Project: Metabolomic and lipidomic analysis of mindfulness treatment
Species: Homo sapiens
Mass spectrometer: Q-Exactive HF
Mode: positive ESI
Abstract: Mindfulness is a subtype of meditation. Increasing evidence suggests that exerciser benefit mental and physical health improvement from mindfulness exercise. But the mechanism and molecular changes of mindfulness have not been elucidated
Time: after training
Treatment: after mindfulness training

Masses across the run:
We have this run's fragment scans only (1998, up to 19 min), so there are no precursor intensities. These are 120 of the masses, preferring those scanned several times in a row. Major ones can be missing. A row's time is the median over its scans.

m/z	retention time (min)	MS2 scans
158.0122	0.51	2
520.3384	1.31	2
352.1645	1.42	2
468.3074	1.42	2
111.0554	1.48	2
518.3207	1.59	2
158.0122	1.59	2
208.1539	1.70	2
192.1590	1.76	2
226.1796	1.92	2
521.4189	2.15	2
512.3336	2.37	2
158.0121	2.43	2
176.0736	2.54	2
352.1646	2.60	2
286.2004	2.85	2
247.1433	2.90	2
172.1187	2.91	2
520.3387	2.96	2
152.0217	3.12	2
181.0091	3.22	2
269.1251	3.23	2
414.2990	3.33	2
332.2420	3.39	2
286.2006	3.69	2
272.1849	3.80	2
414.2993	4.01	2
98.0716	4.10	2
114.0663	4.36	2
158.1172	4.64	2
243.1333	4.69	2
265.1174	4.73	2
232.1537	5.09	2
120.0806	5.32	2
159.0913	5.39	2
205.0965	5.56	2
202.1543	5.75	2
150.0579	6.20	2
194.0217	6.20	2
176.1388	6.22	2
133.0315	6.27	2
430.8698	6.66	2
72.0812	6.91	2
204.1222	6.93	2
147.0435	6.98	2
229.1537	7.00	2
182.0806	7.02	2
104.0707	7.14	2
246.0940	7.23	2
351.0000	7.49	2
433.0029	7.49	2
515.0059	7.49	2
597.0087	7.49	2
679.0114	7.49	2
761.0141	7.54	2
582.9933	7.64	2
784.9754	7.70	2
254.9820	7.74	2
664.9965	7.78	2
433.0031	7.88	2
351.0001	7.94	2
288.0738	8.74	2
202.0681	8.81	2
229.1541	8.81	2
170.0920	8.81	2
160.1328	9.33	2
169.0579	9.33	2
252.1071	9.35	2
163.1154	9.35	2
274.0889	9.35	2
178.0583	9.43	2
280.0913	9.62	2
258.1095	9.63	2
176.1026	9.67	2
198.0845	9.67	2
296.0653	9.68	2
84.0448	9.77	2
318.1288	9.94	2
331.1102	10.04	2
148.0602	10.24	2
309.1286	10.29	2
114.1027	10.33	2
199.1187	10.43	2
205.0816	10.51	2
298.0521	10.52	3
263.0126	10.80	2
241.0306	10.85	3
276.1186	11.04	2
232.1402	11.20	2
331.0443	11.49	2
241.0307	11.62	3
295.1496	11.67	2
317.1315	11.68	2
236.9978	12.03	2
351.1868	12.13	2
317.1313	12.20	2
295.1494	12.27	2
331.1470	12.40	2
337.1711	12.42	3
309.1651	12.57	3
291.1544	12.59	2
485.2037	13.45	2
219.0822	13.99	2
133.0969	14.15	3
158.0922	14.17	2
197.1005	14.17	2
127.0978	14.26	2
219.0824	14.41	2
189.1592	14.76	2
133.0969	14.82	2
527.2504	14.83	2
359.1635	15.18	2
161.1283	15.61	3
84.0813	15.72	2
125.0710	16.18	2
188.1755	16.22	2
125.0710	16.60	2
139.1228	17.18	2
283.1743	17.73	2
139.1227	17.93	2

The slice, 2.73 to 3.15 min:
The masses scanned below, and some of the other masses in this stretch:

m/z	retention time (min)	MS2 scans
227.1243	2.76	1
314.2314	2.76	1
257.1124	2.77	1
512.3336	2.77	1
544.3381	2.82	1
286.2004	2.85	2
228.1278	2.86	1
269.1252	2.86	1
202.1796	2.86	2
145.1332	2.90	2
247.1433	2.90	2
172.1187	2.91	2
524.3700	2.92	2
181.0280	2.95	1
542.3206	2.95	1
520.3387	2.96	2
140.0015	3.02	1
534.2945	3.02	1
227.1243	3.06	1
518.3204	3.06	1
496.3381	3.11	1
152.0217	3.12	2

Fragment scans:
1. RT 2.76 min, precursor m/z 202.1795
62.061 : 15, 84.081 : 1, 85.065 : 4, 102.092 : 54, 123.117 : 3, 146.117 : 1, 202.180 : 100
[M+H]+ of C11H23NO2; a weak lead is 4-Hydroxy-1-(2-hydroxyethyl)-2,2,6,6-tetramethylpiperidine, CC1(C)CC(O)CC(C)(C)N1CCO or something close to it. Estimated probability 0.53. Likely class: Piperidines.
Peak formulas, by exact mass:
202.180 = C11H24NO2+ precursor
123.117 = C9H15+
102.092 = C5H12NO+ (C6H12O lost)
85.065 = C5H9O+ (C6H15NO lost)
62.061 = C2H8NO+ (C9H16O lost)
Structure candidates for C11H23NO2 [M+H]+, most likely first:
4-Hydroxy-1-(2-hydroxyethyl)-2,2,6,6-tetramethylpiperidine, CC1(C)CC(O)CC(C)(C)N1CCO 39%
1-(2-hydroxyethyl)-2,2,5,6-tetramethylpiperidin-4-ol, CC1C(O)CC(C)(C)N(CCO)C1C 4%
1-(2-hydroxyethyl)-2,2,5,5-tetramethylpiperidin-4-ol, CC1(C)CN(CCO)C(C)(C)CC1O 4%
none of these 53%

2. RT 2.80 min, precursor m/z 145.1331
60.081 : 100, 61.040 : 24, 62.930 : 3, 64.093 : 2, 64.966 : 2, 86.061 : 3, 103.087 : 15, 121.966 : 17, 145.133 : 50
[M+H]+ of C7H16N2O; a weak lead is 1,3-Dipropan-2-ylurea, CC(C)NC(=O)NC(C)C or something close to it. Estimated probability 0.63. Likely class: Organic carbonic acids and derivatives.
Peak formulas, by exact mass:
145.133 = C7H17N2O+ precursor
103.087 = C4H11N2O+ (C3H6 lost)
60.081 = C3H10N+ (C4H7NO lost)
Structure candidates for C7H16N2O [M+H]+, most likely first:
1,3-Dipropan-2-ylurea, CC(C)NC(=O)NC(C)C 40%
none of these 60%

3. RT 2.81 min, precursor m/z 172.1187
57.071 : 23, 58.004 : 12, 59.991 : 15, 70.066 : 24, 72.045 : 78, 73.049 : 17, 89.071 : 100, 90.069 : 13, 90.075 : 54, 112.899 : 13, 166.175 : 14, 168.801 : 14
Fragments with one fitting formula: 89.071 C3H9N2O+.

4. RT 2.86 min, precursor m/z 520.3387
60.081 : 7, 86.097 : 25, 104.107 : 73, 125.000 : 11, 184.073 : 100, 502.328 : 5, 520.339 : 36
Lipid: LPC 18:2 (C26H50NO7P, [M+H]+).
Peak formulas, by exact mass:
520.339 = C26H51NO7P+ precursor
184.073 = C5H15NO4P+
125.000 = C2H6O4P+
104.107 = C5H14NO+
86.097 = C5H12N+
60.081 = C3H10N+

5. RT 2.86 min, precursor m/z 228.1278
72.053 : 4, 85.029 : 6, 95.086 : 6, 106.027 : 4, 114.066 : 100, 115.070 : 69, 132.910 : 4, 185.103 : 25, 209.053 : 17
Fragments with one fitting formula: 95.086 C7H11+.

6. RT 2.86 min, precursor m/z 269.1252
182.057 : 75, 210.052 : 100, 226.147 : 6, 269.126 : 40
[M+Na]+ of C14H18N2O2; best candidate, uncertain: Hypaphorine, C[N+](C)(C)C(Cc1c[nH]c2ccccc12)C(=O)O. A better scan would help confirm this. Estimated probability 0.69.
Peak formulas, by exact mass:
269.126 = C14H18N2NaO2+ precursor
210.052 = C11H9NNaO2+ (C3H9N lost)
182.057 = C10H9NNaO+ (C4H9NO lost)
Structure candidates, most likely first:
Hypaphorine, C[N+](C)(C)C(Cc1c[nH]c2ccccc12)C(=O)O as [M+Na]+ 69%
3-(1H-indol-3-yl)-2-(propylamino)propanoic acid, CCCNC(Cc1c[nH]c2ccccc12)C(=O)O as [M+Na]+ 5%
none of these 26%

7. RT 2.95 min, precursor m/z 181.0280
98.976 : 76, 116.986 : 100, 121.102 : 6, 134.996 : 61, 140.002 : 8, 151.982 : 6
Reads as inorganic or metal-containing ion. Estimated probability 0.80.

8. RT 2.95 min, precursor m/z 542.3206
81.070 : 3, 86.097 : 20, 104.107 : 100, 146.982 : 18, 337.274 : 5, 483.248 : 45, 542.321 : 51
Comes out with scan 4, and the two masses fit one molecule, C26H50NO7P, as [M+H]+ there and [M+Na]+ here. That would make the ion C26H50NNaO7P+.
Peak formulas, by exact mass:
542.321 = C26H50NNaO7P+ precursor
483.248 = C23H41NaO7P+ (C3H9N lost)
337.274 = C21H37O3+
146.982 = C2H5NaO4P+
104.107 = C5H14NO+
86.097 = C5H12N+

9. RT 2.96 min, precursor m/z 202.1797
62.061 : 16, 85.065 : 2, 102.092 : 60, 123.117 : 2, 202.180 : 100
[M+H]+ of C11H23NO2; a weak lead is 4-Hydroxy-1-(2-hydroxyethyl)-2,2,6,6-tetramethylpiperidine, CC1(C)CC(O)CC(C)(C)N1CCO or something close to it. Estimated probability 0.53. Likely class: Piperidines.
Peak formulas, by exact mass:
202.180 = C11H24NO2+ precursor
102.092 = C5H12NO+ (C6H12O lost)
62.061 = C2H8NO+ (C9H16O lost)
Structure candidates for C11H23NO2 [M+H]+, most likely first:
4-Hydroxy-1-(2-hydroxyethyl)-2,2,6,6-tetramethylpiperidine, CC1(C)CC(O)CC(C)(C)N1CCO 39%
1-(2-hydroxyethyl)-2,2,5,6-tetramethylpiperidin-4-ol, CC1C(O)CC(C)(C)N(CCO)C1C 4%
1-(2-hydroxyethyl)-2,2,5,5-tetramethylpiperidin-4-ol, CC1(C)CN(CCO)C(C)(C)CC1O 4%
none of these 53%

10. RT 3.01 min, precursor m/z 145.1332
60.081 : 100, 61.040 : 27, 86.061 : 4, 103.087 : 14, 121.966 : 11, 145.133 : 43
[M+H]+ of C7H16N2O; a weak lead is 1,3-Dipropan-2-ylurea, CC(C)NC(=O)NC(C)C or something close to it. Estimated probability 0.63. Likely class: Organic carbonic acids and derivatives.
Peak formulas, by exact mass:
145.133 = C7H17N2O+ precursor
103.087 = C4H11N2O+ (C3H6 lost)
86.061 = C4H8NO+ (C3H9N lost)
60.081 = C3H10N+ (C4H7NO lost)
Structure candidates for C7H16N2O [M+H]+, most likely first:
1,3-Dipropan-2-ylurea, CC(C)NC(=O)NC(C)C 40%
none of these 60%

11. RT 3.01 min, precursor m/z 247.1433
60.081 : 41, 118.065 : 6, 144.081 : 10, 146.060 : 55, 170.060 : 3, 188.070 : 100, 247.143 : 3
Comes out with scan 6, and the two masses fit one molecule, C14H18N2O2, as [M+Na]+ there and [M+H]+ here. Putatively Hypaphorine (C14H18N2O2, [M+H]+): C[N+](C)(C)C(Cc1c[nH]c2ccccc12)C(=O)[O-]. (Organic acids and derivatives > Carboxylic acids and derivatives).
Peak formulas, by exact mass:
247.143 = C14H19N2O2+ precursor
188.070 = C11H10NO2+ (C3H9N lost)
170.060 = C11H8NO+
146.060 = C9H8NO+ (C5H11NO lost)
144.081 = C10H10N+ (C4H9NO2 lost)
118.065 = C8H8N+ from *c1c[nH]c2ccccc12
60.081 = C3H10N+ protonated trimethylamine

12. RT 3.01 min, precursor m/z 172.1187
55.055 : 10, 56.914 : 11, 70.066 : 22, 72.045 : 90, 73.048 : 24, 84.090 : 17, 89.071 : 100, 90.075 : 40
Fragments with one fitting formula: 89.071 C3H9N2O+.

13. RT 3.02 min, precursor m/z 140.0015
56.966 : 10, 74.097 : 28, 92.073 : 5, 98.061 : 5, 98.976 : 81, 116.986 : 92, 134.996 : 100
Reads as inorganic or metal-containing ion. Estimated probability 0.80.

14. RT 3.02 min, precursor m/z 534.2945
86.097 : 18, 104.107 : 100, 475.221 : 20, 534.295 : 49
Likely the lipid LPC 16:0 (C24H50NO7P, [M+K]+). Estimated probability 0.82.
Peak formulas, by exact mass:
534.295 = C24H50KNO7P+ precursor
475.221 = C21H41KO7P+ (C3H9N lost)
104.107 = C5H14NO+
86.097 = C5H12N+

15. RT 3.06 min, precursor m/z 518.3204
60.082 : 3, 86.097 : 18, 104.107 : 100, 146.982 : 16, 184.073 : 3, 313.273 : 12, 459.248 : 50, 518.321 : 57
Elutes with scan 14, and the two masses fit one molecule, C24H50NO7P, as [M+K]+ there and [M+Na]+ here. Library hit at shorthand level: LPC 16:0 | C24H50NO7P | [M+Na]+. Branching and the place of the chain on the backbone are not determined. Belongs to lysophosphatidylcholine.
Peak formulas, by exact mass:
518.321 = C24H50NNaO7P+ precursor
459.248 = C21H41NaO7P+ (C3H9N lost)
313.273 = C19H37O3+
146.982 = C2H5NaO4P+
104.107 = C5H14NO+
86.097 = C5H12N+

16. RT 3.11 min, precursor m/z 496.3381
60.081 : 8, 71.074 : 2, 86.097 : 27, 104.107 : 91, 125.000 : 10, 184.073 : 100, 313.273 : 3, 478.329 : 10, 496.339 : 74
Fragments are those of a lysophosphatidylcholine. Mass fits LPC 16:0, C24H50NO7P, as [M+H]+.
Peak formulas, by exact mass:
496.339 = C24H51NO7P+ precursor
478.329 = C24H49NO6P+ (H2O lost)
184.073 = C5H15NO4P+
125.000 = C2H6O4P+
104.107 = C5H14NO+
86.097 = C5H12N+
60.081 = C3H10N+

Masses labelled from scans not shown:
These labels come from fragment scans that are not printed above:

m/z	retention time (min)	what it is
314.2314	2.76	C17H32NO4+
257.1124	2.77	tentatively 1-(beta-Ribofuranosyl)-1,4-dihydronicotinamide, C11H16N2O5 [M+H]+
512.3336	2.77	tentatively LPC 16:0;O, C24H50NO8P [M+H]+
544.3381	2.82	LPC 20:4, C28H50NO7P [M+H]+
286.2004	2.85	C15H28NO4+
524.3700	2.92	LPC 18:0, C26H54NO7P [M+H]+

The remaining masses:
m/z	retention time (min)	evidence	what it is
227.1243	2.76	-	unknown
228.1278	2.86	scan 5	unknown
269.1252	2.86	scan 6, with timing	probably [M+Na]+ of the molecule that gives 247.1433 (putatively Hypaphorine)
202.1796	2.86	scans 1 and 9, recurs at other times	tentatively 4-Hydroxy-1-(2-hydroxyethyl)-2,2,6,6-tetramethylpiperidine or an isomer, C11H23NO2 [M+H]+, usually a lab contaminant (perhaps background, or a peak's tail)
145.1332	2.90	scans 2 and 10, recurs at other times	tentatively 1,3-Dipropan-2-ylurea or an isomer, C7H16N2O [M+H]+, usually a lab contaminant (perhaps background, or a peak's tail)
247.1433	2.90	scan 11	putatively Hypaphorine, C14H18N2O2 [M+H]+
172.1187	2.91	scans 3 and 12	unknown
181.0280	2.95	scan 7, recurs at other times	probably an inorganic or metal-containing ion (perhaps background, or a peak's tail)
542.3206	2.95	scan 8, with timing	probably [M+Na]+ of the molecule that gives 520.3387 (LPC 18:2)
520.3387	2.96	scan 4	LPC 18:2, C26H50NO7P [M+H]+
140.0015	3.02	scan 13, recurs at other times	probably an inorganic or metal-containing ion (perhaps background, or a peak's tail)
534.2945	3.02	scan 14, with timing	probably [M+K]+ of the molecule that gives 518.3204 (putatively LPC 16:0)
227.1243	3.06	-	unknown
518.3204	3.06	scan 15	putatively LPC 16:0, C24H50NO7P [M+Na]+
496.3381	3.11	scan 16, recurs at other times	LPC 16:0, C24H50NO7P [M+H]+ (perhaps background, or a peak's tail)
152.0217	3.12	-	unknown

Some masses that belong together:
- At 2.90 min, 2 masses probably come from one molecule, putatively Hypaphorine (C14H18N2O2): 247.1433 [M+H]+ and 269.1252 [M+Na]+.
- At 2.96 min, 2 masses probably come from one molecule, LPC 18:2 (C26H50NO7P): 520.3387 [M+H]+ and 542.3206 [M+Na]+.
- At 3.06 min, 2 masses probably come from one molecule, putatively LPC 16:0 (C24H50NO7P): 518.3204 [M+Na]+ and 534.2945 [M+K]+.